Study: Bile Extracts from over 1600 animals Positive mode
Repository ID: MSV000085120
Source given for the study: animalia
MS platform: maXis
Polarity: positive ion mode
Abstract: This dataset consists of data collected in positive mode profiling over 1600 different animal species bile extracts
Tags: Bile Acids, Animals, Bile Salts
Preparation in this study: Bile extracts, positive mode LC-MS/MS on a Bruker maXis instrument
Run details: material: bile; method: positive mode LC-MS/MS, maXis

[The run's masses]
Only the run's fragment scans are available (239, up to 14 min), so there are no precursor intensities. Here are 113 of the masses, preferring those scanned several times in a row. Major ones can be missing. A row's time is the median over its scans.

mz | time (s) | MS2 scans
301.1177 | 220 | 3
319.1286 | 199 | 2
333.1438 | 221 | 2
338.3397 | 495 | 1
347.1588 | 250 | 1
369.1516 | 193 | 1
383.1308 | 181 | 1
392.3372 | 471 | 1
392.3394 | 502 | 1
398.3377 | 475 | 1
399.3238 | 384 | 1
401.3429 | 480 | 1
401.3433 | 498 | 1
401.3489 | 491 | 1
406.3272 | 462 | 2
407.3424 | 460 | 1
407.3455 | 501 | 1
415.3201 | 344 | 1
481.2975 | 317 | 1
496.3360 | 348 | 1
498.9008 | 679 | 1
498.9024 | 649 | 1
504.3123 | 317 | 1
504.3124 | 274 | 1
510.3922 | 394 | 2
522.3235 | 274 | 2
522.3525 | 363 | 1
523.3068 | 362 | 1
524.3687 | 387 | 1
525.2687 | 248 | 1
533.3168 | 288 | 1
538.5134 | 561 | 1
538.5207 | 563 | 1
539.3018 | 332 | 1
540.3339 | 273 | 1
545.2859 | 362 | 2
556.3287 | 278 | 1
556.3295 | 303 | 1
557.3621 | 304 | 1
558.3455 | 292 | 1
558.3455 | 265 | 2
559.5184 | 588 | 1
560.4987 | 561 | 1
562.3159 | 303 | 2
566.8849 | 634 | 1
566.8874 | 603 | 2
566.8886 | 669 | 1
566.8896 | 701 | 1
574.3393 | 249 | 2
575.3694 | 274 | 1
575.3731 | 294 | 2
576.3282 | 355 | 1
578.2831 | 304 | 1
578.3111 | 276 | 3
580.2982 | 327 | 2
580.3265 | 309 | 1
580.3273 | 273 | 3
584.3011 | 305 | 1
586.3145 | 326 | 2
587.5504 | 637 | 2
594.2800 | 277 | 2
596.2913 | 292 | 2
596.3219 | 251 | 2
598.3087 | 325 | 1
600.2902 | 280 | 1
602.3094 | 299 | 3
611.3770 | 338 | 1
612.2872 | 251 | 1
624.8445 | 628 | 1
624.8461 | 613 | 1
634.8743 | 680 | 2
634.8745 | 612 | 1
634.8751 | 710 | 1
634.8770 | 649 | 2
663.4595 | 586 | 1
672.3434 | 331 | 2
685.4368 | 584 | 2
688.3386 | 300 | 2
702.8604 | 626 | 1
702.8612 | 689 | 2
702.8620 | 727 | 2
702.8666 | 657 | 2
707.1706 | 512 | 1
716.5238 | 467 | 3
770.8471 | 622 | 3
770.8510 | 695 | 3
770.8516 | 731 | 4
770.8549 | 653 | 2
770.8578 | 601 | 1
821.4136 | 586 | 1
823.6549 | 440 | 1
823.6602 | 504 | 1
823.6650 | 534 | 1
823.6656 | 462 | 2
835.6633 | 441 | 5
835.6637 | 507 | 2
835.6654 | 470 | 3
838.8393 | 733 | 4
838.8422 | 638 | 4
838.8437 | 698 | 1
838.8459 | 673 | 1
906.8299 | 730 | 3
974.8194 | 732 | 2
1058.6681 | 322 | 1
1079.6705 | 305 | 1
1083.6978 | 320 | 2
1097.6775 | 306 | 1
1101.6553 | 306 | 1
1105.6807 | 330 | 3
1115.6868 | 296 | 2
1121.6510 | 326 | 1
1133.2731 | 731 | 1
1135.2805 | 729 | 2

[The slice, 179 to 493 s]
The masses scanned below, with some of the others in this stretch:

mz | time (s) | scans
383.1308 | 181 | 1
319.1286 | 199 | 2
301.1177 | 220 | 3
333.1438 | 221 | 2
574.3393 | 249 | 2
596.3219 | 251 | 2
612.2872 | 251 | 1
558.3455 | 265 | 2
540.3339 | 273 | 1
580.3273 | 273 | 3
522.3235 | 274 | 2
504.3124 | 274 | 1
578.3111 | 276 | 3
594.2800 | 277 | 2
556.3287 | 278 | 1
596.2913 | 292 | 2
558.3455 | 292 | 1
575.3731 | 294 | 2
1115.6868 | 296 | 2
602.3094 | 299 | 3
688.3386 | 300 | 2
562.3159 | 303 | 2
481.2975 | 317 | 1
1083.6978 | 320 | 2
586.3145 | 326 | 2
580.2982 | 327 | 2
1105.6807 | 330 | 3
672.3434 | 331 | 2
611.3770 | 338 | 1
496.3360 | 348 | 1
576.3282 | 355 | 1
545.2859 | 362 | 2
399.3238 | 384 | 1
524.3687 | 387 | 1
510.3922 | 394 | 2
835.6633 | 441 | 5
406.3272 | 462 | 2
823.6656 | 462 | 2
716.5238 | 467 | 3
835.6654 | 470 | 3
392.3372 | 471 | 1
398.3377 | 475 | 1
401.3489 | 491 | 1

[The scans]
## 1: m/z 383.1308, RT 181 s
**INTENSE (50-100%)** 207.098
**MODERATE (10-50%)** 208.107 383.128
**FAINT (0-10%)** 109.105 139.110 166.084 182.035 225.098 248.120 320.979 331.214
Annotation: Losses from the precursor: C6H8O6 to 207.098.

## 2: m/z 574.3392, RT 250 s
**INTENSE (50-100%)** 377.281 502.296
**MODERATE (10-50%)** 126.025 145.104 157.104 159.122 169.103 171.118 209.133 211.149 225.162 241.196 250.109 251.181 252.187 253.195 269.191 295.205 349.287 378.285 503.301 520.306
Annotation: C29H52NO8S+; most likely C29H51NO8S as [M+H]+. No structure assigned. Likely class: Steroids and steroid derivatives.
Peak assignments:
- 145.104 C8H17S+
- 157.104 C9H17S+
- 169.103 C10H17S+
- 171.118 C13H15+
- 209.133 C16H17+
- 225.162 C17H21+
- 253.195 C19H25+
- 295.205 C21H27O+
- 349.287 C26H37+
- 377.281 C27H37O+
- 502.296 C29H44NO4S+
- 520.306 C29H46NO5S+

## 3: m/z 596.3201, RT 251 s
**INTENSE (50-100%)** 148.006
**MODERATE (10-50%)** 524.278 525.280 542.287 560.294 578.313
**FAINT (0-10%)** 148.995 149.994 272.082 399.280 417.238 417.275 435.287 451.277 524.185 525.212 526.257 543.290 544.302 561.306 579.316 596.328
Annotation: Appears at about the same time as scan 2, and together they fit one molecule, C29H51NO8S, as [M+H]+ there and [M+Na]+ here. [M+Na]+ of C29H51NO8S; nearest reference CC(CCC(O)C(C)C(=O)NCCS(=O)(=O)O)C1CCC2C3C(O)CC4CC(O)CCC4(C)C3CC(O)C12C, or a close isomer.
Peak assignments:
- 148.006 C4H6NO3S+
- 525.280 C26H46NaO7S+
- 578.313 C29H49NNaO7S+
- 596.328 precursor

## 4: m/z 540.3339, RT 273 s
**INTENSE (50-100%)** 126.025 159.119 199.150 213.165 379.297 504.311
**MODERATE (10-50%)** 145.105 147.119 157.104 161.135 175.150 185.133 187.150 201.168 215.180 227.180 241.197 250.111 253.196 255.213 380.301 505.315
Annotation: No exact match. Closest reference: (((3a,7a,14a)-3,7,14-trihydroxy-24-oxocholan-24-yl)amino)ethanesulfonic acid, CC(CCC(=O)NCCS(=O)(=O)O)C1CCC2(O)C3C(O)CC4CC(O)CCC4(C)C3CCC12C ([M+H-H2O]+ 498.2884), shifted by +42.0470 (+C3H6). Ion formula C29H50NO6S+. Treat the relationship as a lead only.
Peak assignments:
- 145.105 C8H17S+
- 147.119 C8H19S+
- 157.104 C9H17S+
- 159.119 C9H19S+
- 161.135 C9H21S+
- 175.150 C10H23S+
- 185.133 C14H17+
- 187.150 C11H23S+
- 199.150 C12H23S+
- 201.168 C12H25S+
- 213.165 C16H21+
- 215.180 C16H23+
- 227.180 C17H23+
- 241.197 C15H29S+
- 250.111 C10H20NO4S+
- 255.213 C16H31S+
- 379.297 C27H39O+
- 504.311 C29H46NO4S+

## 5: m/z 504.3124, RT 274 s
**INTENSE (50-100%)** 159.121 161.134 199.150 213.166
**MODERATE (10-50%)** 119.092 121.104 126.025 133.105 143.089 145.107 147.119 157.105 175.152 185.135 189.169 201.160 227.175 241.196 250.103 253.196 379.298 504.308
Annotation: Level 4: C29H46NO4S+.
Peak assignments:
- 133.105 C7H17S+
- 143.089 C8H15S+
- 147.119 C8H19S+
- 157.105 C9H17S+
- 159.121 C9H19S+
- 161.134 C9H21S+
- 175.152 C10H23S+
- 185.135 C11H21S+
- 213.166 C13H25S+
- 241.196 C18H25+
- 379.298 C27H39O+
- 504.308 precursor

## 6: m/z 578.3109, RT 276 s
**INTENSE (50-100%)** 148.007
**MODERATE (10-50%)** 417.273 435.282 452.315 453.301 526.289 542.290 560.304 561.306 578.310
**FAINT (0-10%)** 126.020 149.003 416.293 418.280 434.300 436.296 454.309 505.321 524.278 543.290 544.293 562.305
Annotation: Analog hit: Taurodeoxycholic acid | CC(CCC(=O)NCCS(=O)(=O)O)C1CCC2C3CCC4CC(O)CCC4(C)C3CC(O)C12C | [M+Na]+ | delta +56.0262 | +C3H4O. So [M+Na]+ of C29H49NO7S. Treat the relationship as a lead only.
Peak assignments:
- 148.007 C4H6NO3S+
- 149.003 C6H6NaOS+
- 560.304 C29H47NNaO6S+
- 578.310 precursor

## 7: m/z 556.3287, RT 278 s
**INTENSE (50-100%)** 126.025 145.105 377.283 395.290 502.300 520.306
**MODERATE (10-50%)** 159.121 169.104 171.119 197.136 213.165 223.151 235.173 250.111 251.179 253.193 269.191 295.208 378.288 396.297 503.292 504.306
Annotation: Comes out with scan 6, and the two masses fit one molecule, C29H49NO7S, as [M+Na]+ there and [M+H]+ here. So this ion is probably C29H50NO7S+.
Peak assignments:
- 145.105 C8H17S+
- 159.121 C9H19S+
- 169.104 C10H17S+
- 171.119 C10H19S+
- 197.136 C12H21S+
- 223.151 C14H23S+
- 235.173 C12H27O2S+
- 250.111 C10H20NO4S+
- 251.179 C19H23+
- 253.193 C19H25+
- 395.290 C27H39O2+
- 396.297 C19H42NO7+
- 502.300 C29H44NO4S+
- 520.306 C29H46NO5S+
Ranked candidates for C29H49NO7S [M+H]+:
- CC(CCCC(C)C1CCC2C3C(O)CC4CC(=O)CCC4(C)C3CC(O)C12C)C(=O)NCCS(=O)(=O)O (in silico) (0.10)
- not listed (0.90)

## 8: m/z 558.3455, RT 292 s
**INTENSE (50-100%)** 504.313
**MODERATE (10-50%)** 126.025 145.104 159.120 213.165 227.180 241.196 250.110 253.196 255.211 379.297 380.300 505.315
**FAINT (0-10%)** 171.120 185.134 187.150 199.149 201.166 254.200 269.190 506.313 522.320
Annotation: [M+H]+ of C29H51NO7S; a weak lead is CC(CCCC(C)C1CCC2C3C(O)CC4CC(O)CCC4(C)C3CC(O)C12C)C(=O)NCCS(=O)(=O)O or something close to it. Likely class: Steroids and steroid derivatives.
Peak assignments:
- 145.104 C8H17S+
- 159.120 C9H19S+
- 171.120 C10H19S+
- 185.134 C11H21S+
- 199.149 C15H19+
- 201.166 C12H25S+
- 241.196 C18H25+
- 250.110 C10H20NO4S+
- 255.211 C19H27+
- 379.297 C27H39O+
- 504.313 C29H46NO4S+
- 506.313 C25H48NO7S+
- 522.320 C29H48NO5S+
Ranked candidates for C29H51NO7S [M+H]+:
- CC(CCCC(C)C1CCC2C3C(O)CC4CC(O)CCC4(C)C3CC(O)C12C)C(=O)NCCS(=O)(=O)O (0.27)
- CC(CCCC(C)C1C(O)CC2C3C(O)CC4CC(O)CCC4(C)C3CCC21C)C(=O)NCCS(=O)(=O)O (in silico) (0.06)
- CC(CCCC(C)C1CCC2C3C(O)CC4CC(O)CC(O)C4(C)C3CCC12C)C(=O)NCCS(=O)(=O)O (0.05)
- not listed (0.62)

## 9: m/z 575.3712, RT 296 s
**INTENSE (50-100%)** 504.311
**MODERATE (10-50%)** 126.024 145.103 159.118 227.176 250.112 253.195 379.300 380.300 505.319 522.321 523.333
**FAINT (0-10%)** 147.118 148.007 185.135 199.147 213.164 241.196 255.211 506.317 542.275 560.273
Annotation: Elutes with scan 8, and together they fit one molecule, C29H51NO7S, as [M+H]+ there and [M+NH4]+ here. That would make the ion C29H55N2O7S+.
Peak assignments:
- 148.007 C4H6NO3S+
- 185.135 C11H21S+
- 199.147 C15H19+
- 213.164 C16H21+
- 227.176 C12H23N2O2+
- 250.112 C10H20NO4S+
- 253.195 C19H25+
- 255.211 C19H27+
- 504.311 C29H46NO4S+
- 505.319 C26H49O7S+
- 522.321 C29H48NO5S+
Ranked candidates for C29H51NO7S [M+NH4]+:
- CC(CCCC(C)C1CCC2C3C(O)CC4CC(O)CCC4(C)C3CC(O)C12C)C(=O)NCCS(=O)(=O)O (0.47)
- not listed (0.53)

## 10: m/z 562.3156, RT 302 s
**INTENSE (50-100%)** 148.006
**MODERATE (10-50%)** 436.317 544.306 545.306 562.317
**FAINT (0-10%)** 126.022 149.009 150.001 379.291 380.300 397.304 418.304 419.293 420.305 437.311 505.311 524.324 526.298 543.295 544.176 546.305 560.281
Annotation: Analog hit: a known compound | CC(CCC(=O)NCCS(=O)(=O)O)C1CCC2C3CCC4CCCCC4(C)C3CC(O)C12C | [M+Na]+ | delta +56.0262 | +C3H4O. So [M+Na]+ of C29H49NO6S. The scaffold is a hypothesis.
Peak assignments:
- 148.006 C4H6NO3S+
- 544.306 C29H47NNaO5S+
- 562.317 precursor

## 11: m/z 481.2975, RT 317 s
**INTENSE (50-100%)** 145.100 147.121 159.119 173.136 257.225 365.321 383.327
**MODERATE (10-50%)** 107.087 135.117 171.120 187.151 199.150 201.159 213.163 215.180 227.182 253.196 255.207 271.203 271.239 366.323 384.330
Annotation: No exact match. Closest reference: CARP toxin, CC(CCCC(CO)COS(=O)(=O)O)C1CCC2C3C(O)CC4CC(O)CCC4(C)C3CC(O)C12C ([M+H-H2O]+ 515.3037), shifted by -34.0055 (-H2O2). That gives C27H45O5S+. The scaffold is a hypothesis.
Peak assignments:
- 107.087 C8H11+
- 135.117 C10H15+
- 145.100 C11H13+
- 147.121 C8H19S+
- 159.119 C9H19S+
- 171.120 C10H19S+
- 173.136 C10H21S+
- 187.151 C11H23S+
- 199.150 C12H23S+
- 213.163 C16H21+
- 215.180 C16H23+
- 227.182 C14H27S+
- 257.225 C19H29+
- 271.203 C19H27O+
- 365.321 C24H45S+
- 383.327 C27H43O+

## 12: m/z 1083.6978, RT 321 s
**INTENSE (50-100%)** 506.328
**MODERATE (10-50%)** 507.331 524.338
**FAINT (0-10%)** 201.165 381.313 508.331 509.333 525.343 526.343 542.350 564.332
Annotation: Ion formula C58H103N2O12S2+; adduct and structure open. Likely class: Steroids and steroid derivatives.

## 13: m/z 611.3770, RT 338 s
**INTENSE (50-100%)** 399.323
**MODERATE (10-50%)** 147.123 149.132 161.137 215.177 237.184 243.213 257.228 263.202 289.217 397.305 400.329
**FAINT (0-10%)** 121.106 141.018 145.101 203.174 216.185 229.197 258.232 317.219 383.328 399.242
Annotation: Ion formula C33H55O10+; adduct and structure open. Likely class: Steroids and steroid derivatives.
Peak assignments:
- 141.018 C6H5O4+
- 145.101 C11H13+
- 149.132 C11H17+
- 215.177 C16H23+
- 229.197 C17H25+
- 237.184 C15H25O2+
- 257.228 C19H29+
- 263.202 C17H27O2+
- 289.217 C19H29O2+
- 383.328 C27H43O+
- 399.323 C27H43O2+

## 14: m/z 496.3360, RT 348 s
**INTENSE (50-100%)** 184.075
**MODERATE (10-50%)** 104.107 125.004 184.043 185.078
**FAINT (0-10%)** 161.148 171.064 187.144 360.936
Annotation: Lipid: LPC 16:0 (C24H50NO7P, [M+H]+).
Peak assignments:
- 104.107 C5H14NO+
- 171.064 C8H11O4+
- 184.075 C12H10NO+

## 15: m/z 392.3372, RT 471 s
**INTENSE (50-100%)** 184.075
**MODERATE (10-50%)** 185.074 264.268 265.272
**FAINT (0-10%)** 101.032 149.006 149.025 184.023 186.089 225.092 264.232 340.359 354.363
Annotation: Tentative formulas, best first: C21H46NO5+, score 0.35.

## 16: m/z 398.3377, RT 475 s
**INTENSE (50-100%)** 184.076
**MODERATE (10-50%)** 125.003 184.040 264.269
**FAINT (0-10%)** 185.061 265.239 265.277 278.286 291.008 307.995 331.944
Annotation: Tentative formulas, best first: C22H44N3O3+, score 0.41; C27H44NO+, score 0.18.

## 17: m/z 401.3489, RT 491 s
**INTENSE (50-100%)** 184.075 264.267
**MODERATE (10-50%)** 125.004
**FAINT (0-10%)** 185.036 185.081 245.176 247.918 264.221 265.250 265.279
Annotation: Tentative formulas, best first: C26H45N2O+, score 0.25.

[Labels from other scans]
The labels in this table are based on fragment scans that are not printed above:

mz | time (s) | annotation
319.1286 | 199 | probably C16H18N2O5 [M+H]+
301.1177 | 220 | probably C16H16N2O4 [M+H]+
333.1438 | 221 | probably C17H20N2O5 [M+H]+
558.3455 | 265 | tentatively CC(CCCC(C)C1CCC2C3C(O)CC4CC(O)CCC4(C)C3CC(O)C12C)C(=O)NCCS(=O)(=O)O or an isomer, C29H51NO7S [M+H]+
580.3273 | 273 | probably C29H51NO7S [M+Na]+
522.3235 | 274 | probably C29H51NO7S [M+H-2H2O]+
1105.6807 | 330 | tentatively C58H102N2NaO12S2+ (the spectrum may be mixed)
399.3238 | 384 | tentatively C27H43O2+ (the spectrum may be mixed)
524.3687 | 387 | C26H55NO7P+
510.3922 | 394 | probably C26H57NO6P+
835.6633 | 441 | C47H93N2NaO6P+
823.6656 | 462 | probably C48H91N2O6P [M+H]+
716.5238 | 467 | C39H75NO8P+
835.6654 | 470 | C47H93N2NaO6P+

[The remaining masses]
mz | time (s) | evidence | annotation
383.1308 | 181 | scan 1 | unknown
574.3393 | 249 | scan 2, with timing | probably [M+H]+ of the molecule that gives 596.3219 (C29H51NO8S)
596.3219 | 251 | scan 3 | tentatively CC(CCC(O)C(C)C(=O)NCCS(=O)(=O)O)C1CCC2C3C(O)CC4CC(O)CCC4(C)C3CC(O)C12C or an isomer, C29H51NO8S [M+Na]+
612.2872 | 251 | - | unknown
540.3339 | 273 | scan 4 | C29H50NO6S+
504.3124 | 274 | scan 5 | C29H46NO4S+
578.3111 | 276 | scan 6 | probably C29H49NO7S [M+Na]+
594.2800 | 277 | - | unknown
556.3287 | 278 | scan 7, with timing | probably [M+H]+ of the molecule that gives 578.3111 (C29H49NO7S)
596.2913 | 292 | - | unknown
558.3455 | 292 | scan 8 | tentatively CC(CCCC(C)C1CCC2C3C(O)CC4CC(O)CCC4(C)C3CC(O)C12C)C(=O)NCCS(=O)(=O)O or an isomer, C29H51NO7S [M+H]+
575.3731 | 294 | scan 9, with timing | probably [M+NH4]+ of the molecule that gives 558.3455 (C29H51NO7S)
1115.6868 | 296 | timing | probably [2M+H]+ of the molecule that gives 558.3455 (C29H51NO7S)
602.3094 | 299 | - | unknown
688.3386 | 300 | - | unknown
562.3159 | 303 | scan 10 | probably C29H49NO6S [M+Na]+
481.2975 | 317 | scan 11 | C27H45O5S+
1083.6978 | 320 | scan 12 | C58H103N2O12S2+
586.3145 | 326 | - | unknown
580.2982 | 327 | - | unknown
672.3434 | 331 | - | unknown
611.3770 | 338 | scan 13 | C33H55O10+
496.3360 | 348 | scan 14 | LPC 16:0, C24H50NO7P [M+H]+
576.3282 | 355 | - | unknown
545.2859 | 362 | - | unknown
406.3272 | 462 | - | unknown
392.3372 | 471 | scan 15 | unknown
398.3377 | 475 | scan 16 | unknown
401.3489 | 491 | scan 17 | unknown

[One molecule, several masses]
- At 251 s, 2 masses probably come from one molecule, tentatively CC(CCC(O)C(C)C(=O)NCCS(=O)(=O)O)C1CCC2C3C(O)CC4CC(O)CCC4(C)C3CC(O)C12C or an isomer (C29H51NO8S): 596.3219 [M+Na]+ and 574.3393 [M+H]+.
- At 276 s, 2 masses probably come from one molecule, C29H49NO7S: 578.3111 [M+Na]+ and 556.3287 [M+H]+.
- At 292 s, 3 masses probably come from one molecule, tentatively CC(CCCC(C)C1CCC2C3C(O)CC4CC(O)CCC4(C)C3CC(O)C12C)C(=O)NCCS(=O)(=O)O or an isomer (C29H51NO7S): 558.3455 [M+H]+, 575.3731 [M+NH4]+ and 1115.6868 [2M+H]+.